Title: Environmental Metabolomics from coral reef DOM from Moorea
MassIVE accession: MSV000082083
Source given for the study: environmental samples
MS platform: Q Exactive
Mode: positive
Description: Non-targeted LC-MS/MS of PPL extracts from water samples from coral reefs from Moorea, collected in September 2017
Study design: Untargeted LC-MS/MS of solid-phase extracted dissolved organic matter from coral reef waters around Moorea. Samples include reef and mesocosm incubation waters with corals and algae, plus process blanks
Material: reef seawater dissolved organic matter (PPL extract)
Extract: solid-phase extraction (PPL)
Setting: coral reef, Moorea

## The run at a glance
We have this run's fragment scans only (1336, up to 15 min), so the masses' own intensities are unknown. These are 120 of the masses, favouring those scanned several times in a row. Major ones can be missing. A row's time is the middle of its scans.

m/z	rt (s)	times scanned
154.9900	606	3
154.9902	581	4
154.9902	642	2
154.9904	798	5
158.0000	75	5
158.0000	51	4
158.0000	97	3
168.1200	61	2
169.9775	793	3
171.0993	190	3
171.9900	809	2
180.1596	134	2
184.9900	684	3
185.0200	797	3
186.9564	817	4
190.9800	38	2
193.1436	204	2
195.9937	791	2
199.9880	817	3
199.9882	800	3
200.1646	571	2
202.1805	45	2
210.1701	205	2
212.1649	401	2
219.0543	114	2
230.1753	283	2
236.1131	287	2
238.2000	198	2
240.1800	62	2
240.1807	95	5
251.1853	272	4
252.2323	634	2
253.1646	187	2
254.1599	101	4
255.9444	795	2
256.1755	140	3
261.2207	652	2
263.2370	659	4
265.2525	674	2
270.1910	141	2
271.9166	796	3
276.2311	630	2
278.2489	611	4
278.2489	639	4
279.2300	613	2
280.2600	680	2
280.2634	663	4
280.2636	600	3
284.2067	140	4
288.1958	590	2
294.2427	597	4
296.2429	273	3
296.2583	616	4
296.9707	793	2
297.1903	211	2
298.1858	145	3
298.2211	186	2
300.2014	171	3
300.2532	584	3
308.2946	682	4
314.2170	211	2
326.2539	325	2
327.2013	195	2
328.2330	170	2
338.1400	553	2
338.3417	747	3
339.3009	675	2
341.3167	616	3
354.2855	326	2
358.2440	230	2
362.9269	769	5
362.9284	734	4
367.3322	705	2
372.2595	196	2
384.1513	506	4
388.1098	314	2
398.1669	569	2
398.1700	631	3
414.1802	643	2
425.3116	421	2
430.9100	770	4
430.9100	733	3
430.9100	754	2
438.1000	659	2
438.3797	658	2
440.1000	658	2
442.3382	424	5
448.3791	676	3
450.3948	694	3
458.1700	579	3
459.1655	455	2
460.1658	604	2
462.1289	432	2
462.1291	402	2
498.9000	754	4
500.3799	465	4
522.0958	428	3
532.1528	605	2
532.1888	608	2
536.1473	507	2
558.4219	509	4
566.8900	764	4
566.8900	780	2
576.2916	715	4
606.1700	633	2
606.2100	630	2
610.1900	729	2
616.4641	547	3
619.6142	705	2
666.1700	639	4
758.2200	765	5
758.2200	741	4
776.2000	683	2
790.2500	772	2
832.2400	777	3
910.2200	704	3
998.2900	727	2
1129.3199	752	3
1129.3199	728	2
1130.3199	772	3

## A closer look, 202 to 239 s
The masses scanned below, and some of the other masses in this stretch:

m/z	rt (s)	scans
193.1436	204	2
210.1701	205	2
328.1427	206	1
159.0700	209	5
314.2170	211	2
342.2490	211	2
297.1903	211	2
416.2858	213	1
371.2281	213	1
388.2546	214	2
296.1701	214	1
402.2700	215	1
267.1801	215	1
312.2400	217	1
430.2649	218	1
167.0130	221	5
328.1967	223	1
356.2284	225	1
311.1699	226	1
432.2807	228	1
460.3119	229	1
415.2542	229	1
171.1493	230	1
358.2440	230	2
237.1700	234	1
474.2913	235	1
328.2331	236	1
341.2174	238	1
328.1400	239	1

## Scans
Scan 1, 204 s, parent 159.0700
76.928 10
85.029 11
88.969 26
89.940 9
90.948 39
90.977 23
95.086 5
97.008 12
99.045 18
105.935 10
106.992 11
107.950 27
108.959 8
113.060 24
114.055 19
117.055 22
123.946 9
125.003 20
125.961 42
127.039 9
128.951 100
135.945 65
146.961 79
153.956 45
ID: Reads as inorganic or metal-containing ion. A better scan would help confirm this.

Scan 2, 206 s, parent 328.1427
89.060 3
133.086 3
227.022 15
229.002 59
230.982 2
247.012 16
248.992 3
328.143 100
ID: Best ion formula, uncertain: C19H19N3NaO+. Another ion of the same compound would help confirm this.

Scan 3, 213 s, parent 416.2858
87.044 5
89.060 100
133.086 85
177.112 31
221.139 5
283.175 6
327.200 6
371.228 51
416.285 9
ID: C18H42NO9+; most likely C18H38O9 as [M+NH4]+. No structure assigned. Likely class: Organooxygen compounds.
Possible structures for C18H38O9 [M+NH4]+ (probability):
3,6,9,12,15,18,21,24-octaoxahexacosan-1-ol, CCOCCOCCOCCOCCOCCOCCOCCOCCO (0.41)
other (0.59)
Assigned peaks:
87.044 = C4H7O2+
89.060 = C4H9O2+
133.086 = C6H13O3+
177.112 = C8H17O4+
221.139 = C10H21O5+
283.175 = C12H27O7+
327.200 = C14H31O8+
371.228 = C16H35O9+
416.285 = C18H42NO9+ (precursor)

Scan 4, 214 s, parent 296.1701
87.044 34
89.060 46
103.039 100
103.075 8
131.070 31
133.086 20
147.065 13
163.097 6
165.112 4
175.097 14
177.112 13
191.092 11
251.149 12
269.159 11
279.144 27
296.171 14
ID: Tentatively 1,4,7,10,13,16-hexaoxacyclooctadecan-2-one, O=C1COCCOCCOCCOCCOCCO1 (C12H22O7, [M+NH4]+).
Possible structures for C12H22O7 [M+NH4]+ (probability):
1,4,7,10,13,16-hexaoxacyclooctadecan-2-one, O=C1COCCOCCOCCOCCOCCO1 (0.66)
other (0.34)
Assigned peaks:
87.044 = C4H7O2+
89.060 = C4H9O2+
103.039 = C4H7O3+
103.075 = C5H11O2+
131.070 = C6H11O3+
133.086 = C6H13O3+
147.065 = C6H11O4+
163.097 = C7H15O4+
165.112 = C7H17O4+
175.097 = C8H15O4+
177.112 = C8H17O4+
191.092 = C8H15O5+
251.149 = C11H23O6+
269.159 = C11H25O7+
279.144 = C12H23O7+
296.171 = C12H26NO7+ (precursor)

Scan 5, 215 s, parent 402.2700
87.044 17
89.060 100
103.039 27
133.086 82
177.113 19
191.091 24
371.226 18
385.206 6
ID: Tentatively COCCOCCOCCOCCOCCOCCOCCOCCO (C17H36O9, [M+NH4]+).
Possible structures for C17H36O9 [M+NH4]+ (probability):
COCCOCCOCCOCCOCCOCCOCCOCCO (0.56)
other (0.44)
Assigned peaks:
87.044 = C4H7O2+
89.060 = C4H9O2+
103.039 = C4H7O3+
133.086 = C6H13O3+
177.113 = C8H17O4+
191.091 = C8H15O5+
371.226 = C16H35O9+

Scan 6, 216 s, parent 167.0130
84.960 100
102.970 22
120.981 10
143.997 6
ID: Reads as inorganic or metal-containing ion.

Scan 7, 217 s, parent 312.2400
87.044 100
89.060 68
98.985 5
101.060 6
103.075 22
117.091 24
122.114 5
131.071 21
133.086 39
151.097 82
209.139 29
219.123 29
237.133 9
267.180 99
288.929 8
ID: C14H34NO6+; most likely C14H30O6 as [M+NH4]+. No structure assigned.
Assigned peaks:
87.044 = C4H7O2+
89.060 = C4H9O2+
101.060 = C5H9O2+
103.075 = C5H11O2+
117.091 = C6H13O2+
131.071 = C6H11O3+
133.086 = C6H13O3+
151.097 = C6H15O4+
209.139 = C9H21O5+
267.180 = C12H27O6+

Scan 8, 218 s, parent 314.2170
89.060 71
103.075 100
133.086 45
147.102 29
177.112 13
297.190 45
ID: Likely hexaethylene glycol monomethyl ether, COCCOCCOCCOCCOCCOCCO (C13H28O7, [M+NH4]+). Likely class: Organooxygen compounds.
Possible structures for C13H28O7 [M+NH4]+ (probability):
hexaethylene glycol monomethyl ether, COCCOCCOCCOCCOCCOCCO (0.80)
other (0.20)
Assigned peaks:
89.060 = C4H9O2+
103.075 = C5H11O2+ from *CCOCCOC
133.086 = C6H13O3+
147.102 = C7H15O3+ from *CCOCCOCCOC
297.190 = C13H29O7+

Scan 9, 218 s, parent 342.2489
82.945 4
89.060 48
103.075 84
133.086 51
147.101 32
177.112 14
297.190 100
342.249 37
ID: C15H36NO7+; most likely C15H32O7 as [M+NH4]+. No structure assigned. A better scan would help confirm this.
Assigned peaks:
89.060 = C4H9O2+
103.075 = C5H11O2+
133.086 = C6H13O3+
147.101 = C7H15O3+
177.112 = C8H17O4+
297.190 = C13H29O7+
342.249 = C15H36NO7+ (precursor)

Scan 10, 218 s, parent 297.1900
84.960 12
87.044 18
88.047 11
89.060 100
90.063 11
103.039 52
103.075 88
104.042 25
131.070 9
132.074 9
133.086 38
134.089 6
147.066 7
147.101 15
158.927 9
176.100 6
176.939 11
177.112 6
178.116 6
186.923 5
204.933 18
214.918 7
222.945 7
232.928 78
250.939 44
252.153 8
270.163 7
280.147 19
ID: Comes out with scan 8, and together they fit one molecule, C13H28O7, as [M+NH4]+ there and [M+H]+ here. Tentatively hexaethylene glycol monomethyl ether, COCCOCCOCCOCCOCCOCCO (C13H28O7, [M+H]+). Likely class: Organooxygen compounds.
Possible structures for C13H28O7 [M+H]+ (probability):
hexaethylene glycol monomethyl ether, COCCOCCOCCOCCOCCOCCO (0.51)
other (0.49)
Assigned peaks:
87.044 = C4H7O2+
89.060 = C4H9O2+
103.039 = C4H7O3+
103.075 = C5H11O2+
131.070 = C6H11O3+
133.086 = C6H13O3+
147.066 = C6H11O4+
147.101 = C7H15O3+
177.112 = C8H17O4+

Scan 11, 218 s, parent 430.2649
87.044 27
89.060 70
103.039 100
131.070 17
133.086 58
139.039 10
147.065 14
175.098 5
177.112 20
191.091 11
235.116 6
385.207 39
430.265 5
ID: Tentatively CCOC(=O)COCCOCCOCCOCCOCCOCCOCCO (C18H36O10, [M+NH4]+). Likely class: Carboxylic acids and derivatives.
Possible structures for C18H36O10 [M+NH4]+ (probability):
CCOC(=O)COCCOCCOCCOCCOCCOCCOCCO (0.68)
COC(=O)CCOCCOCCOCCOCCOCCOCCOCCO (0.05)
other (0.27)
Assigned peaks:
87.044 = C4H7O2+
89.060 = C4H9O2+
103.039 = C4H7O3+
131.070 = C6H11O3+
133.086 = C6H13O3+
139.039 = C7H7O3+
147.065 = C6H11O4+
177.112 = C8H17O4+
191.091 = C8H15O5+
385.207 = C16H33O10+
430.265 = C18H40NO10+ (precursor)

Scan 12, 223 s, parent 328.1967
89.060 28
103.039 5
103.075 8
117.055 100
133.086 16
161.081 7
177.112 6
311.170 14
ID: Likely COC(=O)COCCOCCOCCOCCOCCO (C13H26O8, [M+NH4]+). Likely class: Carboxylic acids and derivatives.
Possible structures for C13H26O8 [M+NH4]+ (probability):
COC(=O)COCCOCCOCCOCCOCCO (0.73)
other (0.27)
Assigned peaks:
89.060 = C4H9O2+ from *CCOCCO
103.039 = C4H7O3+
103.075 = C5H11O2+
117.055 = C5H9O3+
133.086 = C6H13O3+ from *CCOCCOCCO
161.081 = C7H13O4+
177.112 = C8H17O4+ from *CCOCCOCCOCCO
311.170 = C13H27O8+

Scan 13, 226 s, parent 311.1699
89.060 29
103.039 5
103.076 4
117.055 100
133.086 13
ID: Comes out with scan 12, and together they fit one molecule, C13H26O8, as [M+NH4]+ there and [M+H]+ here. Tentatively COC(=O)COCCOCCOCCOCCOCCO (C13H26O8, [M+H]+). Likely class: Carboxylic acids and derivatives.
Possible structures for C13H26O8 [M+H]+ (probability):
COC(=O)COCCOCCOCCOCCOCCO (0.64)
other (0.36)
Assigned peaks:
89.060 = C4H9O2+
103.039 = C4H7O3+
103.076 = C5H11O2+
117.055 = C5H9O3+
133.086 = C6H13O3+

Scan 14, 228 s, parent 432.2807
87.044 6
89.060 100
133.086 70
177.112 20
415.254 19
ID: Likely Nonaethylene glycol, OCCOCCOCCOCCOCCOCCOCCOCCOCCO (C18H38O10, [M+NH4]+). Likely class: Organooxygen compounds.
Possible structures for C18H38O10 [M+NH4]+ (probability):
Nonaethylene glycol, OCCOCCOCCOCCOCCOCCOCCOCCOCCO (0.88)
other (0.12)
Assigned peaks:
87.044 = C4H7O2+
89.060 = C4H9O2+ from *CCOCCO
133.086 = C6H13O3+ from *CCOCCOCCO
177.112 = C8H17O4+ from *CCOCCOCCOCCO
415.254 = C18H39O10+

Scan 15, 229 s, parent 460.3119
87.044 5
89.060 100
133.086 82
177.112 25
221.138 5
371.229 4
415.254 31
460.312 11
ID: Tentatively PEG-10EO, CCOCCOCCOCCOCCOCCOCCOCCOCCOCCO (C20H42O10, [M+NH4]+).
Possible structures for C20H42O10 [M+NH4]+ (probability):
PEG-10EO, CCOCCOCCOCCOCCOCCOCCOCCOCCOCCO (0.55)
other (0.45)
Assigned peaks:
87.044 = C4H7O2+
89.060 = C4H9O2+
133.086 = C6H13O3+
177.112 = C8H17O4+
221.138 = C10H21O5+
371.229 = C16H35O9+
415.254 = C18H39O10+
460.312 = C20H46NO10+ (precursor)

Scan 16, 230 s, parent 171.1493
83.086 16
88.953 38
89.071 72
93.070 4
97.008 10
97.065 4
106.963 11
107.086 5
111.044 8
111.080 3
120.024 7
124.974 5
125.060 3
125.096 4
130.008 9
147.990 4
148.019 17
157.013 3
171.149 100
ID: C9H19N2O+; most likely C9H18N2O as [M+H]+. No structure assigned.

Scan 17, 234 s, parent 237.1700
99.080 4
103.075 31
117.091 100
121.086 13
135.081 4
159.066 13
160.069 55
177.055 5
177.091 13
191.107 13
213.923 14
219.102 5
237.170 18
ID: Best ion formula, uncertain: C11H25O5+.
Assigned peaks:
99.080 = C6H11O+
103.075 = C5H11O2+
117.091 = C6H13O2+
121.086 = C5H13O3+
135.081 = C9H11O+
237.170 = C11H25O5+ (precursor)

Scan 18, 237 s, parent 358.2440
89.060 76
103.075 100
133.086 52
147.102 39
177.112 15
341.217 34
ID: Likely COCCOCCOCCOCCOCCOCCOCCO (C15H32O8, [M+NH4]+). Likely class: Organooxygen compounds.
Possible structures for C15H32O8 [M+NH4]+ (probability):
COCCOCCOCCOCCOCCOCCOCCO (0.76)
other (0.24)
Assigned peaks:
89.060 = C4H9O2+
103.075 = C5H11O2+ from *CCOCCOC
133.086 = C6H13O3+
147.102 = C7H15O3+ from *CCOCCOCCOC
177.112 = C8H17O4+
341.217 = C15H33O8+

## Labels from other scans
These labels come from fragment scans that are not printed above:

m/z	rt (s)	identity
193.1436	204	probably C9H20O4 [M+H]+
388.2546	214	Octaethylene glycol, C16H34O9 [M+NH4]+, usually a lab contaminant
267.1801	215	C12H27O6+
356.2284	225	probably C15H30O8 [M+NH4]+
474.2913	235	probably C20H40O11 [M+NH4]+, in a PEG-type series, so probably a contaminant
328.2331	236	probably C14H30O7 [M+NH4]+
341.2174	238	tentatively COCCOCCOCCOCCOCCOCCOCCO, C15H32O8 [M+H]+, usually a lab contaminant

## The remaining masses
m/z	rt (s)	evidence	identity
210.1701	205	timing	probably [M+NH4]+ of the molecule that gives 193.1436 (C9H20O4)
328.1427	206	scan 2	tentatively C19H19N3NaO+
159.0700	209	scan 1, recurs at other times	probably an inorganic or metal-containing ion (perhaps background, or a peak's tail)
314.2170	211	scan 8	likely hexaethylene glycol monomethyl ether, C13H28O7 [M+NH4]+, usually a lab contaminant
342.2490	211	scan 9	probably C15H32O7 [M+NH4]+
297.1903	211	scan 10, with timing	probably [M+H]+ of the molecule that gives 314.2170 (likely hexaethylene glycol monomethyl ether), usually a lab contaminant
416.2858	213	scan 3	probably C18H38O9 [M+NH4]+, in a PEG-type series, so probably a contaminant
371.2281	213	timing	probably [M+H]+ of the molecule that gives 388.2546 (Octaethylene glycol), usually a lab contaminant
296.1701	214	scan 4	tentatively 1,4,7,10,13,16-hexaoxacyclooctadecan-2-one, C12H22O7 [M+NH4]+, usually a lab contaminant
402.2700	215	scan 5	tentatively COCCOCCOCCOCCOCCOCCOCCOCCO, C17H36O9 [M+NH4]+, usually a lab contaminant
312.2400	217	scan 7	probably C14H30O6 [M+NH4]+
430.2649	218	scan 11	tentatively CCOC(=O)COCCOCCOCCOCCOCCOCCOCCO, C18H36O10 [M+NH4]+, usually a lab contaminant
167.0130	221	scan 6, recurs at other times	probably an inorganic or metal-containing ion (perhaps background, or a peak's tail)
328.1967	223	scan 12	likely COC(=O)COCCOCCOCCOCCOCCO, C13H26O8 [M+NH4]+, usually a lab contaminant
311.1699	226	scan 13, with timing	probably [M+H]+ of the molecule that gives 328.1967 (likely COC(=O)COCCOCCOCCOCCOCCO), usually a lab contaminant
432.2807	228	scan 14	likely Nonaethylene glycol, C18H38O10 [M+NH4]+, usually a lab contaminant
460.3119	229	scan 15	tentatively PEG-10EO, C20H42O10 [M+NH4]+, usually a lab contaminant
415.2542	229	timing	probably [M+H]+ of the molecule that gives 432.2807 (likely Nonaethylene glycol), usually a lab contaminant
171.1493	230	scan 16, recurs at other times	probably C9H18N2O [M+H]+ (perhaps background, or a peak's tail)
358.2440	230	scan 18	likely COCCOCCOCCOCCOCCOCCOCCO, C15H32O8 [M+NH4]+, usually a lab contaminant
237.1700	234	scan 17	tentatively C11H25O5+
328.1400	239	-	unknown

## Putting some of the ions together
- At 204 s, 2 masses probably come from one molecule, C9H20O4: 193.1436 [M+H]+ and 210.1701 [M+NH4]+.
- At 211 s, 2 masses probably come from one molecule, likely hexaethylene glycol monomethyl ether (C13H28O7), usually a lab contaminant: 314.2170 [M+NH4]+ and 297.1903 [M+H]+.
- At 214 s, 2 masses probably come from one molecule, Octaethylene glycol (C16H34O9), usually a lab contaminant: 388.2546 [M+NH4]+ and 371.2281 [M+H]+.
- At 223 s, 2 masses probably come from one molecule, likely COC(=O)COCCOCCOCCOCCOCCO (C13H26O8), usually a lab contaminant: 328.1967 [M+NH4]+ and 311.1699 [M+H]+.
- At 228 s, 2 masses probably come from one molecule, likely Nonaethylene glycol (C18H38O10), usually a lab contaminant: 432.2807 [M+NH4]+ and 415.2542 [M+H]+.